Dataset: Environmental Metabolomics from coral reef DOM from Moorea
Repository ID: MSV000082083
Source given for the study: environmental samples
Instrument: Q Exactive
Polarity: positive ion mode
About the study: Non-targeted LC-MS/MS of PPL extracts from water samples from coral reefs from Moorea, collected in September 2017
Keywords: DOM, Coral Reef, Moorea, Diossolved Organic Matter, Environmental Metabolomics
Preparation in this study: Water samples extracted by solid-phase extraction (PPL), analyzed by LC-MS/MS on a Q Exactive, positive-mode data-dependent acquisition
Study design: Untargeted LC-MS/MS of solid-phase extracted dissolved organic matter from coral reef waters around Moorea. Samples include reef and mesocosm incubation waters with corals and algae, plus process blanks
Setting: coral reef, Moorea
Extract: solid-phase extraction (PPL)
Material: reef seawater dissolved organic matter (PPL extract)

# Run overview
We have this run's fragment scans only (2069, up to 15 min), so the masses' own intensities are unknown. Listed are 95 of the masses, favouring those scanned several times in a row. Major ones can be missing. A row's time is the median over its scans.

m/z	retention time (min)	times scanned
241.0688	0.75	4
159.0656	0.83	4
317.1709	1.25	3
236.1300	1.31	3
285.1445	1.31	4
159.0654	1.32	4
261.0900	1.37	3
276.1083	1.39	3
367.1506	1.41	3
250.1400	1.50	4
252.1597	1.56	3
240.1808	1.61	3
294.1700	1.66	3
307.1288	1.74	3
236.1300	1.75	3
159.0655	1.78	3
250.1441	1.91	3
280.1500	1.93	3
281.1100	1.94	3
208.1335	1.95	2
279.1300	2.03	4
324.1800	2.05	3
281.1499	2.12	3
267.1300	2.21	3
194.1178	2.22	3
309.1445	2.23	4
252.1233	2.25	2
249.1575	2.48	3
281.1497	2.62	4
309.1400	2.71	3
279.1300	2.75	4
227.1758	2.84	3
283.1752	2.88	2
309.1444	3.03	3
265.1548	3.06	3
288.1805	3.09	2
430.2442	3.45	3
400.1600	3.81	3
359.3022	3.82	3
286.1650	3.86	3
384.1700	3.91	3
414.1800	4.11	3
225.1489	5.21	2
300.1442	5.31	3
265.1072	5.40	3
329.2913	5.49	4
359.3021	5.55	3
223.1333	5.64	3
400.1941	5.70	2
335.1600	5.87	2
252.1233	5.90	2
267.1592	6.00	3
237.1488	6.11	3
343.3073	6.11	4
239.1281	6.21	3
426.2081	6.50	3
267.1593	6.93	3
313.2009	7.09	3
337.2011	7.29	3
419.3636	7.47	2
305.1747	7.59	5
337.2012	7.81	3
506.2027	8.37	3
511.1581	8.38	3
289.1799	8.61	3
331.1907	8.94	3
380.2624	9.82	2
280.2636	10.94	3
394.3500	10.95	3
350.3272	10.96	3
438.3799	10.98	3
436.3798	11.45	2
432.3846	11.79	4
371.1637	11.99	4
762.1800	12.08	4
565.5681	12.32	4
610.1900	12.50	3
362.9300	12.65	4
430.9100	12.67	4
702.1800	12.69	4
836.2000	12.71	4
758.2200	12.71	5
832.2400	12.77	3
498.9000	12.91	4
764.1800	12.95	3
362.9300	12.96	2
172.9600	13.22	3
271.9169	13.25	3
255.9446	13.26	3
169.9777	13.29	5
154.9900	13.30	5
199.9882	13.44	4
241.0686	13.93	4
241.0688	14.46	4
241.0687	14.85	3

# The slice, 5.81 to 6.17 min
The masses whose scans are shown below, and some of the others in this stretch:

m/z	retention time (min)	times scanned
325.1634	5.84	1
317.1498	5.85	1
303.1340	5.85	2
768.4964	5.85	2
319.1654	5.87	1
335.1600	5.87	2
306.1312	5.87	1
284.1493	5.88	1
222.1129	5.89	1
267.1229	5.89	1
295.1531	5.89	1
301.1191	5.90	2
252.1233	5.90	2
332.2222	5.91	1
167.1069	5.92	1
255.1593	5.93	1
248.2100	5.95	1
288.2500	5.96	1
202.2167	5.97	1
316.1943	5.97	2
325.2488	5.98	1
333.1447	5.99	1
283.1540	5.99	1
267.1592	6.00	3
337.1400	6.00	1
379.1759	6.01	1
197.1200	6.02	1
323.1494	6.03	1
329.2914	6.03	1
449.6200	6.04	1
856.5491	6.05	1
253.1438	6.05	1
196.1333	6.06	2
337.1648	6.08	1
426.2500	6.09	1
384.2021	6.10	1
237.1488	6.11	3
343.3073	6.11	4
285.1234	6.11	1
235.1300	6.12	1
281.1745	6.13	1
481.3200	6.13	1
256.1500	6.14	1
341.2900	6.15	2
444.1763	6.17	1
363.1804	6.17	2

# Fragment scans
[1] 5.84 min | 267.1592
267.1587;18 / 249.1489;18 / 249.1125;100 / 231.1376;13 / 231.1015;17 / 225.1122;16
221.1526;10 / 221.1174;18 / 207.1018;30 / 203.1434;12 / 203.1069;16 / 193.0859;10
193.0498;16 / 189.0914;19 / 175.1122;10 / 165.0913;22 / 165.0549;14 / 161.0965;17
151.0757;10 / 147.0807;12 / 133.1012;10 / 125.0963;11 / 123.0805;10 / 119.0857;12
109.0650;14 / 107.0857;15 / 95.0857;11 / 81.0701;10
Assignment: Composition C15H23O4+; not identified further. Estimated probability 1.00.
Assigned peaks: 267.1587: C15H23O4+ precursor | 249.1489: C15H21O3+ loss of H2O | 231.1376: C15H19O2+ loss of 2 H2O | 225.1122: C12H17O4+ loss of C3H6 | 221.1174: C13H17O3+ loss of C2H6O | 207.1018: C12H15O3+ loss of C3H8O | 203.1434: C14H19O+ loss of CH2O2 + H2O | 203.1069: C13H15O2+ | 193.0859: C11H13O3+ loss of C4H10O | 189.0914: C12H13O2+ | 175.1122: C12H15O+ loss of C3H8O3 | 165.0913: C10H13O2+ loss of C5H10O2 | 165.0549: C9H9O3+ loss of C6H14O | 161.0965: C11H13O+ loss of C4H10O3 | 151.0757: C9H11O2+ loss of C6H12O2 | 147.0807: C10H11O+ loss of C5H12O3 | 133.1012: C10H13+ loss of C5H10O4 | 125.0963: C8H13O+ loss of C7H10O3 | 123.0805: C8H11O+ loss of C7H12O3 | 119.0857: C9H11+ loss of C6H12O4 | 109.0650: C7H9O+ loss of C8H14O3 | 107.0857: C8H11+ loss of C7H12O4 | 95.0857: C7H11+ loss of C8H12O4 | 81.0701: C6H9+ loss of C9H14O4

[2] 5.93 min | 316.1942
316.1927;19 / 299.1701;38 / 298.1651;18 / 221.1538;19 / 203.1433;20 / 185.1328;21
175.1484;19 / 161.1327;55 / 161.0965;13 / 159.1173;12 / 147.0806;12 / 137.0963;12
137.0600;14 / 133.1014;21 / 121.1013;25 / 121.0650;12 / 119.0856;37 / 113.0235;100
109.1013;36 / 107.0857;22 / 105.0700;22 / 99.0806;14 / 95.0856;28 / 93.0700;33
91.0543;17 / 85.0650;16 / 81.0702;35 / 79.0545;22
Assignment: Best ion formula, uncertain: C16H30NO3S+. Estimated probability 0.78.
Assigned peaks: 316.1927: C16H30NO3S+ precursor | 221.1538: C14H21O2+ | 203.1433: C14H19O+ | 185.1328: C14H17+ | 175.1484: C13H19+ | 161.1327: C12H17+ | 161.0965: C11H13O+ | 159.1173: C12H15+ | 147.0806: C10H11O+ | 137.0963: C9H13O+ loss of C7H17NO2S | 137.0600: C8H9O2+ | 133.1014: C10H13+ | 121.1013: C9H13+ loss of C7H17NO3S | 121.0650: C8H9O+ | 119.0856: C9H11+ | 113.0235: C5H5O3+ | 109.1013: C8H13+ | 107.0857: C8H11+ | 105.0700: C8H9+ | 99.0806: C6H11O+ | 95.0856: C7H11+ | 93.0700: C7H9+ | 91.0543: C7H7+ | 85.0650: C5H9O+ | 81.0702: C6H9+ | 79.0545: C6H7+

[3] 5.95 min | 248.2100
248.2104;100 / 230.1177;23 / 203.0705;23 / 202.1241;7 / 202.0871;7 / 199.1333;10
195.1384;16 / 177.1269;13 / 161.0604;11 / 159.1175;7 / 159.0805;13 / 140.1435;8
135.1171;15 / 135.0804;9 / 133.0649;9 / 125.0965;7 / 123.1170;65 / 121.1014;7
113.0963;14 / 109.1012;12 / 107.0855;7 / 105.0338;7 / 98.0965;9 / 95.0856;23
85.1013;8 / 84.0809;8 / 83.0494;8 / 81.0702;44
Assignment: Small ions: 140.1435 C9H18N+, 123.1170 C9H15+, 109.1012 C8H13+, 98.0965 C6H12N+, 95.0856 C7H11+, 85.1013 C6H13+, 84.0809 C5H10N+, 81.0702 C6H9+.

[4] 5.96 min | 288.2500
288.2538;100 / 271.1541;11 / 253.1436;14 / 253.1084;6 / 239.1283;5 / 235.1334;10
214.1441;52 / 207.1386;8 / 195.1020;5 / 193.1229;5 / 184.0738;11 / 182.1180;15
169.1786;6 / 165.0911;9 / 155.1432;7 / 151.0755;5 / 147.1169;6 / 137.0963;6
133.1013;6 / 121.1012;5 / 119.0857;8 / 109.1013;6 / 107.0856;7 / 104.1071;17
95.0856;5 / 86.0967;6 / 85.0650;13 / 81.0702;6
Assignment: Small ions: 86.0967 C5H12N+, 85.0650 C5H9O+, 81.0702 C6H9+.

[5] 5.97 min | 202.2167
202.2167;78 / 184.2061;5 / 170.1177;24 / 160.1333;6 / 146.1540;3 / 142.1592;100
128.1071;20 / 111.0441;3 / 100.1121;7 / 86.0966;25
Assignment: Composition C12H28NO+; not identified further. Estimated probability 0.96.
Assigned peaks: 202.2167: C12H28NO+ precursor | 184.2061: C12H26N+ loss of H2O | 142.1592: C9H20N+ loss of C3H8O | 100.1121: C6H14N+ loss of C6H14O | 86.0966: C5H12N+ loss of C7H16O

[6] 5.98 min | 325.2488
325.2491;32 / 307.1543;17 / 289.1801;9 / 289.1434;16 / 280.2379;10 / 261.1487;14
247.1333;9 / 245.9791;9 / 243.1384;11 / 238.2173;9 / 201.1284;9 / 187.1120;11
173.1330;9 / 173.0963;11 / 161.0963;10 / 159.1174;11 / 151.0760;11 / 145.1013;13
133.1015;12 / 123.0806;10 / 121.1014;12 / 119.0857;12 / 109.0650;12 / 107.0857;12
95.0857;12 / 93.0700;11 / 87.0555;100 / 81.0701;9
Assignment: Candidate ion formulas, none certain: C18H33N2O3+, score 0.31. Small ions: 173.1330 C13H17+, 159.1174 C12H15+, 151.0760 C9H11O2+, 145.1013 C11H13+, 133.1015 C10H13+, 123.0806 C8H11O+, 121.1014 C9H13+, 119.0857 C9H11+, 109.0650 C7H9O+, 107.0857 C8H11+, 95.0857 C7H11+, 93.0700 C7H9+, 87.0555 C3H7N2O+, 81.0701 C6H9+.

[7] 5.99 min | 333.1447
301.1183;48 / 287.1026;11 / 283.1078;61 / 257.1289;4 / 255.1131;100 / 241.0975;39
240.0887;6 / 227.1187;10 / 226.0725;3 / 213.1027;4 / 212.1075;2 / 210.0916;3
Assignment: Ion C17H21N2O5+, likely [M+H]+ of C17H20N2O5; structure open. Estimated probability 0.94.
Assigned peaks: 301.1183: C16H17N2O4+ loss of CH4O | 287.1026: C15H15N2O4+ loss of C2H6O | 283.1078: C16H15N2O3+ | 255.1131: C15H15N2O2+ loss of C2H6O3 | 241.0975: C14H13N2O2+ loss of C3H8O3 | 227.1187: C14H15N2O+ loss of C3H6O4

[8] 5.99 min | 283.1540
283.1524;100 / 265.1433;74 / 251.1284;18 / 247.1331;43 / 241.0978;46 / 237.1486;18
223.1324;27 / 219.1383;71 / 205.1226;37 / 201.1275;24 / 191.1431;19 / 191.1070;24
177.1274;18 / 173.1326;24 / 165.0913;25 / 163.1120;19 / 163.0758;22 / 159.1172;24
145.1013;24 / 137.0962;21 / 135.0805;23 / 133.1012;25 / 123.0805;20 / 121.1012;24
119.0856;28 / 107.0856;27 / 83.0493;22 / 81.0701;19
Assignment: Neutral losses: H2O to 265.1433, 2 H2O to 247.1331, C2H4O2 to 223.1324, CH2O2 + H2O to 219.1383. Small ions: 173.1326 C13H17+, 165.0913 C10H13O2+, 163.1120 C11H15O+, 159.1172 C12H15+, 145.1013 C11H13+, 137.0962 C9H13O+, 135.0805 C9H11O+, 133.1012 C10H13+, 123.0805 C8H11O+, 121.1012 C9H13+, 119.0856 C9H11+, 107.0856 C8H11+, 83.0493 C5H7O+, 81.0701 C6H9+.

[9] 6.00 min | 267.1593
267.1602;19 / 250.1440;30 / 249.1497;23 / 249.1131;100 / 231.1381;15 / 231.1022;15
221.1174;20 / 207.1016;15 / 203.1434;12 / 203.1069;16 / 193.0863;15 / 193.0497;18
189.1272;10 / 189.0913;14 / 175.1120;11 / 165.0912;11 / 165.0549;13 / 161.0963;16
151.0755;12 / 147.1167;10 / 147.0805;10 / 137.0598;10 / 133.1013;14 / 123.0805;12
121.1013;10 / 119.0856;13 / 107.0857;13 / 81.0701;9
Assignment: Composition C15H23O4+; not identified further. Estimated probability 1.00.
Assigned peaks: 267.1602: C15H23O4+ precursor | 249.1497: C15H21O3+ loss of H2O | 231.1381: C15H19O2+ loss of 2 H2O | 221.1174: C13H17O3+ loss of C2H6O | 207.1016: C12H15O3+ loss of C3H8O | 203.1434: C14H19O+ loss of CH2O2 + H2O | 203.1069: C13H15O2+ | 193.0863: C11H13O3+ loss of C4H10O | 189.1272: C13H17O+ loss of C2H6O3 | 189.0913: C12H13O2+ | 175.1120: C12H15O+ loss of C3H8O3 | 165.0912: C10H13O2+ loss of C5H10O2 | 165.0549: C9H9O3+ loss of C6H14O | 161.0963: C11H13O+ loss of C4H10O3 | 151.0755: C9H11O2+ loss of C6H12O2 | 147.1167: C11H15+ loss of C4H8O4 | 147.0805: C10H11O+ loss of C5H12O3 | 137.0598: C8H9O2+ loss of C7H14O2 | 133.1013: C10H13+ loss of C5H10O4 | 123.0805: C8H11O+ loss of C7H12O3 | 121.1013: C9H13+ loss of C6H10O4 | 119.0856: C9H11+ loss of C6H12O4 | 107.0857: C8H11+ loss of C7H12O4 | 81.0701: C6H9+ loss of C9H14O4

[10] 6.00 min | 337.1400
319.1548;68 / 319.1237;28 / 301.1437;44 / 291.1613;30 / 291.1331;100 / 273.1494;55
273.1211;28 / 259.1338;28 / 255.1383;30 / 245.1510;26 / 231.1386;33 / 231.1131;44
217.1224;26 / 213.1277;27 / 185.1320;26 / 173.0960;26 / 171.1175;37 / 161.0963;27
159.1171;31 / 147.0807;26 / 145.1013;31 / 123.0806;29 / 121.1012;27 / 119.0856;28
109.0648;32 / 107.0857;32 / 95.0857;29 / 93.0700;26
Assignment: Small ions: 173.0960 C12H13O+, 171.1175 C13H15+, 159.1171 C12H15+, 145.1013 C11H13+, 123.0806 C8H11O+, 121.1012 C9H13+, 119.0856 C9H11+, 109.0648 C7H9O+, 107.0857 C8H11+, 95.0857 C7H11+, 93.0700 C7H9+.

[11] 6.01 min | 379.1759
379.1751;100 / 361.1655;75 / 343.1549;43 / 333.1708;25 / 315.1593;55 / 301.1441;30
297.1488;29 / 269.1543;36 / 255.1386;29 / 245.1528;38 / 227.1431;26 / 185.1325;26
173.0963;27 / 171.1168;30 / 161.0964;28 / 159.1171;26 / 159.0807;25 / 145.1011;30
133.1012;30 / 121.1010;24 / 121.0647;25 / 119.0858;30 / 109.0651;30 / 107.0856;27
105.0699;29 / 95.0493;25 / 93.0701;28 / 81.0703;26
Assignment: Ion C20H27O7+, likely [M+H]+ of C20H26O7; structure open. Estimated probability 0.87.
Assigned peaks: 379.1751: C20H27O7+ precursor | 361.1655: C20H25O6+ loss of H2O | 343.1549: C20H23O5+ loss of 2 H2O | 333.1708: C19H25O5+ loss of CH2O2 | 315.1593: C19H23O4+ loss of CH2O2 + H2O | 301.1441: C18H21O4+ loss of C2H6O3 | 297.1488: C19H21O3+ | 269.1543: C18H21O2+ loss of C2H6O5 | 255.1386: C17H19O2+ loss of C3H8O5 | 227.1431: C16H19O+ loss of C4H8O6 | 185.1325: C14H17+ loss of C6H10O7 | 173.0963: C12H13O+ | 171.1168: C13H15+ | 161.0964: C11H13O+ | 159.1171: C12H15+ | 159.0807: C11H11O+ | 145.1011: C11H13+ | 133.1012: C10H13+ | 121.1010: C9H13+ | 121.0647: C8H9O+ | 119.0858: C9H11+ | 109.0651: C7H9O+ | 107.0856: C8H11+ | 105.0699: C8H9+ | 95.0493: C6H7O+ | 93.0701: C7H9+ | 81.0703: C6H9+

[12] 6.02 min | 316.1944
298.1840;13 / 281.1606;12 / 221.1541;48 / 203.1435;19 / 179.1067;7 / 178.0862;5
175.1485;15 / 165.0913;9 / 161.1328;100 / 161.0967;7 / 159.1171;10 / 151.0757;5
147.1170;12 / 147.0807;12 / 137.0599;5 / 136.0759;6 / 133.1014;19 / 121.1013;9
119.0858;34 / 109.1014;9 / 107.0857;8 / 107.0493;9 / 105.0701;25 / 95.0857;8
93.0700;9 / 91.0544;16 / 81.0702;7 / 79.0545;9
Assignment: Best ion formula, uncertain: C16H30NO3S+. This scan alone may not settle the call. Estimated probability 0.76.
Assigned peaks: 298.1840: C16H28NO2S+ loss of H2O | 221.1541: C14H21O2+ | 203.1435: C14H19O+ | 179.1067: C11H15O2+ | 175.1485: C13H19+ | 165.0913: C10H13O2+ | 161.1328: C12H17+ | 161.0967: C11H13O+ | 159.1171: C12H15+ | 151.0757: C9H11O2+ | 147.1170: C11H15+ | 147.0807: C10H11O+ | 137.0599: C8H9O2+ | 133.1014: C10H13+ | 121.1013: C9H13+ loss of C7H17NO3S | 119.0858: C9H11+ | 109.1014: C8H13+ | 107.0857: C8H11+ | 107.0493: C7H7O+ | 105.0701: C8H9+ | 95.0857: C7H11+ | 93.0700: C7H9+ | 91.0544: C7H7+ | 81.0702: C6H9+ | 79.0545: C6H7+

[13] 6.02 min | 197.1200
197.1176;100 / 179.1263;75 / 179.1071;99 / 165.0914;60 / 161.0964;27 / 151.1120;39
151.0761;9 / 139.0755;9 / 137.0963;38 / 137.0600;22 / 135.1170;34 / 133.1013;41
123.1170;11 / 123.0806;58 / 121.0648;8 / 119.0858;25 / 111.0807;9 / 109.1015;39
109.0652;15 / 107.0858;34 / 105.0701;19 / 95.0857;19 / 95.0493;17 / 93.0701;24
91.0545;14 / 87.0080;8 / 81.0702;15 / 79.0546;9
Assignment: Unknown.

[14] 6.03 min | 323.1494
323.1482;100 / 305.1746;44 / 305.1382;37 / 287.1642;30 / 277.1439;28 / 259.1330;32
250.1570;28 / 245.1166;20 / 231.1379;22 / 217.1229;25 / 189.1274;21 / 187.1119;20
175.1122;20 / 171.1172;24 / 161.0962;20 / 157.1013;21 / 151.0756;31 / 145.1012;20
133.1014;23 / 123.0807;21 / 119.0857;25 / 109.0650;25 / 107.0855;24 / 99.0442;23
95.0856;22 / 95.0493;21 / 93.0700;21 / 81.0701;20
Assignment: Ion C17H23O6+, likely [M+H]+ of C17H22O6; structure open. Estimated probability 0.86.
Assigned peaks: 323.1482: C17H23O6+ precursor | 305.1382: C17H21O5+ loss of H2O | 277.1439: C16H21O4+ loss of CH2O2 | 259.1330: C16H19O3+ loss of CH2O2 + H2O | 250.1570: C15H22O3+• | 245.1166: C15H17O3+ loss of C2H6O3 | 231.1379: C15H19O2+ loss of C2H4O4 | 217.1229: C14H17O2+ loss of C3H6O4 | 189.1274: C13H17O+ loss of C4H6O5 | 187.1119: C13H15O+ loss of C4H8O5 | 175.1122: C12H15O+ loss of C5H8O5 | 171.1172: C13H15+ loss of C4H8O6 | 161.0962: C11H13O+ loss of C6H10O5 | 157.1013: C12H13+ loss of C5H10O6 | 151.0756: C9H11O2+ loss of C8H12O4 | 145.1012: C11H13+ loss of C6H10O6 | 133.1014: C10H13+ loss of C7H10O6 | 123.0807: C8H11O+ | 119.0857: C9H11+ | 109.0650: C7H9O+ | 107.0855: C8H11+ | 99.0442: C5H7O2+ | 95.0856: C7H11+ | 95.0493: C6H7O+ | 93.0700: C7H9+ | 81.0701: C6H9+

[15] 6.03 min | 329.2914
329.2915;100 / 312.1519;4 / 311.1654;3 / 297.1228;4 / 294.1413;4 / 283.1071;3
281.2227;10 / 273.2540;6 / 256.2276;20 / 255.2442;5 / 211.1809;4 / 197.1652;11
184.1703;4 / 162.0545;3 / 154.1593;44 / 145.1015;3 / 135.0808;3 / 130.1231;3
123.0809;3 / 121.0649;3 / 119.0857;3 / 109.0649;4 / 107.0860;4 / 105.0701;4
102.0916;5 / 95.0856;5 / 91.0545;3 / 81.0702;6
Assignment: Candidate ion formulas, none certain: C17H37N4O2+, score 0.23. Small ions: 154.1593 C10H20N+, 130.1231 C7H16NO+, 123.0809 C8H11O+, 121.0649 C8H9O+, 119.0857 C9H11+, 109.0649 C7H9O+, 107.0860 C8H11+, 105.0701 C8H9+, 102.0916 C5H12NO+, 95.0856 C7H11+, 91.0545 C7H7+, 81.0702 C6H9+.

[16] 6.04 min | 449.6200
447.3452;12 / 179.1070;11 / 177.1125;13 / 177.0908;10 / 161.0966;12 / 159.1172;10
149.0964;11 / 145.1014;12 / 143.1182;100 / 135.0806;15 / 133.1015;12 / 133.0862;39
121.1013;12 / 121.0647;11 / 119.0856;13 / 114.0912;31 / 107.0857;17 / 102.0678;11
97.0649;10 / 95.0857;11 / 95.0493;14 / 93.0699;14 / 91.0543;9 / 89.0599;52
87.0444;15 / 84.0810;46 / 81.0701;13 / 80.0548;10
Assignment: Small ions: 159.1172 C12H15+, 149.0964 C10H13O+, 145.1014 C11H13+, 143.1182 C7H15N2O+, 135.0806 C9H11O+, 133.1015 C10H13+, 133.0862 C6H13O3+, 121.1013 C9H13+, 121.0647 C8H9O+, 119.0856 C9H11+, 114.0912 C6H12NO+, 107.0857 C8H11+, 97.0649 C6H9O+, 95.0857 C7H11+, 95.0493 C6H7O+, 93.0699 C7H9+, 91.0543 C7H7+, 89.0599 C4H9O2+, 87.0444 C4H7O2+, 84.0810 C5H10N+, 81.0701 C6H9+.

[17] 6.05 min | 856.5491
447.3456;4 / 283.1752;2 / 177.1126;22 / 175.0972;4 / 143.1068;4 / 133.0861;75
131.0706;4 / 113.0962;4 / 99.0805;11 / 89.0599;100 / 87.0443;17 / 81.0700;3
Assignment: Best ion formula, uncertain: C38H82NO19+. Estimated probability 0.66. Likely class: Organooxygen compounds.
Assigned peaks: 177.1126: C8H17O4+ | 143.1068: C8H15O2+ | 133.0861: C6H13O3+ | 131.0706: C6H11O3+ | 113.0962: C7H13O+ | 99.0805: C6H11O+ | 89.0599: C4H9O2+ | 87.0443: C4H7O2+
Candidates for C38H78O19 [M+NH4]+, with the chance of each: 8% CCC(CO)(COCCOCCOCCOCCOCCOCCOCCOCCO)COCCOCCOCCOCCOCCOCCOCCOCCO (in silico) | 4% OCCOCCOCCOCCOCCOCCOCCOCCOCCCCOCCOCCOCCOCCOCCOCCOCCOCCOCCO | 88% something else

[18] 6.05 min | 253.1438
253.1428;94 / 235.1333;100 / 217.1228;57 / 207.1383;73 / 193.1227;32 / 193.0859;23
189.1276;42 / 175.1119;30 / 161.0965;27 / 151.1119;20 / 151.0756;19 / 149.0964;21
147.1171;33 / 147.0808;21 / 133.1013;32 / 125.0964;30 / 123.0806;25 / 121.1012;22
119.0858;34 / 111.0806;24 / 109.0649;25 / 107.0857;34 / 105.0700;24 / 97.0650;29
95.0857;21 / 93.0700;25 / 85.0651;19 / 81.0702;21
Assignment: Ion C14H21O4+, likely [M+H]+ of C14H20O4; structure open. Estimated probability 0.82.
Assigned peaks: 253.1428: C14H21O4+ precursor | 235.1333: C14H19O3+ loss of H2O | 217.1228: C14H17O2+ loss of 2 H2O | 207.1383: C13H19O2+ loss of CH2O2 | 193.1227: C12H17O2+ loss of C2H4O2 | 193.0859: C11H13O3+ loss of C3H8O | 189.1276: C13H17O+ loss of CH2O2 + H2O | 175.1119: C12H15O+ loss of C2H6O3 | 161.0965: C11H13O+ loss of C3H8O3 | 151.1119: C10H15O+ loss of C4H6O3 | 151.0756: C9H11O2+ loss of C5H10O2 | 149.0964: C10H13O+ loss of C4H8O3 | 147.1171: C11H15+ loss of C3H6O4 | 147.0808: C10H11O+ loss of C4H10O3 | 133.1013: C10H13+ loss of C4H8O4 | 125.0964: C8H13O+ loss of C6H8O3 | 123.0806: C8H11O+ loss of C6H10O3 | 121.1012: C9H13+ loss of C5H8O4 | 119.0858: C9H11+ loss of C5H10O4 | 111.0806: C7H11O+ loss of C7H10O3 | 109.0649: C7H9O+ loss of C7H12O3 | 107.0857: C8H11+ loss of C6H10O4 | 105.0700: C8H9+ loss of C6H12O4 | 97.0650: C6H9O+ loss of C8H12O3 | 95.0857: C7H11+ loss of C7H10O4 | 93.0700: C7H9+ loss of C7H12O4 | 85.0651: C5H9O+ loss of C9H12O3 | 81.0702: C6H9+ loss of C8H12O4

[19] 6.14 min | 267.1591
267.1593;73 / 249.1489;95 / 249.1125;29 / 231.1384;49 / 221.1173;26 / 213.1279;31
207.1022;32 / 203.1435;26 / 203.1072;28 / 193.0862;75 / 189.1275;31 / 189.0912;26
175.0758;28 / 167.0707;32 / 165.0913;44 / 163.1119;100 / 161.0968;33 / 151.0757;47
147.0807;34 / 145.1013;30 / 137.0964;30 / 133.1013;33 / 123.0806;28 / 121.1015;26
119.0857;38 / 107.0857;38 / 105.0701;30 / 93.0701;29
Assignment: Level 3: related to the [M+H]+ ion of Damsin, C=C1C(=O)OC2C1CCC(C)C1CCC(=O)C12C, with +H2O (+18.0106 Da). That gives C15H23O4+. The formula is firmer than the structure.
Assigned peaks: 267.1593: C15H23O4+ precursor | 249.1489: C15H21O3+ loss of H2O | 231.1384: C15H19O2+ loss of 2 H2O | 213.1279: C15H17O+ loss of 3 H2O | 207.1022: C12H15O3+ loss of C3H8O | 203.1435: C14H19O+ loss of CH2O2 + H2O | 193.0862: C11H13O3+ loss of C4H10O | 189.1275: C13H17O+ loss of C2H6O3 | 189.0912: C12H13O2+ | 165.0913: C10H13O2+ loss of C5H10O2 | 163.1119: C11H15O+ loss of C4H8O3 | 161.0968: C11H13O+ loss of C4H10O3 | 151.0757: C9H11O2+ loss of C6H12O2 | 147.0807: C10H11O+ loss of C5H12O3 | 145.1013: C11H13+ loss of C4H10O4 | 137.0964: C9H13O+ loss of C6H10O3 | 133.1013: C10H13+ loss of C5H10O4 | 123.0806: C8H11O+ loss of C7H12O3 | 121.1015: C9H13+ loss of C6H10O4 | 119.0857: C9H11+ loss of C6H12O4 | 107.0857: C8H11+ loss of C7H12O4 | 105.0701: C8H9+ loss of C7H14O4 | 93.0701: C7H9+ loss of C8H14O4

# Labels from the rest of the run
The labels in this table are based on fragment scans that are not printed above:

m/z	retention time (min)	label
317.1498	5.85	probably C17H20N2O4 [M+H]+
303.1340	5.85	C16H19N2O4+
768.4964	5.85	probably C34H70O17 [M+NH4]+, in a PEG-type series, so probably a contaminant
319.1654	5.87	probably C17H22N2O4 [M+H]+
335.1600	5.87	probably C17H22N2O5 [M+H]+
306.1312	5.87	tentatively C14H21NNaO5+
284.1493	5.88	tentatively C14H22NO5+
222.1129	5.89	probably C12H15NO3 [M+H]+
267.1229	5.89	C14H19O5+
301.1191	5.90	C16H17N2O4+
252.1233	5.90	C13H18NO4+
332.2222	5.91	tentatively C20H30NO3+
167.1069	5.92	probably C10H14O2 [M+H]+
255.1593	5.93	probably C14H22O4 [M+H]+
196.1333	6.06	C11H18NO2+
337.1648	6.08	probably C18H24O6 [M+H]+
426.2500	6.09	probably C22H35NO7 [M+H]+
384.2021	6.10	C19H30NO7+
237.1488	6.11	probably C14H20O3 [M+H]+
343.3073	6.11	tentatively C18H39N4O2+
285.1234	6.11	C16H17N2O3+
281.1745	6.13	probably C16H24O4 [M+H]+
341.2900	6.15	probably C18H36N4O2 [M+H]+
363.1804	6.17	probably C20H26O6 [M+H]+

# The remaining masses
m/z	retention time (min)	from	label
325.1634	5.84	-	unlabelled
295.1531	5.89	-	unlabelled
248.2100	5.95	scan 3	unlabelled
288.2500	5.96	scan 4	unlabelled
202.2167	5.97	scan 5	C12H28NO+
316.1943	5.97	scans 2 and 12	tentatively C16H30NO3S+
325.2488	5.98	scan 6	unlabelled
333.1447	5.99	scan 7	probably C17H20N2O5 [M+H]+
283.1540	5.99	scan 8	unlabelled
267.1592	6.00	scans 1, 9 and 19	C15H23O4+
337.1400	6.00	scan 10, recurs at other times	unlabelled (perhaps background, or a peak's tail)
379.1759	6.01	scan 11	probably C20H26O7 [M+H]+
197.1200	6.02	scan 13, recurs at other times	unlabelled (perhaps background, or a peak's tail)
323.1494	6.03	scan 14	probably C17H22O6 [M+H]+
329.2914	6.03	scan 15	unlabelled
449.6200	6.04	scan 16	unlabelled
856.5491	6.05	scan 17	tentatively C38H82NO19+
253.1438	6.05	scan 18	probably C14H20O4 [M+H]+
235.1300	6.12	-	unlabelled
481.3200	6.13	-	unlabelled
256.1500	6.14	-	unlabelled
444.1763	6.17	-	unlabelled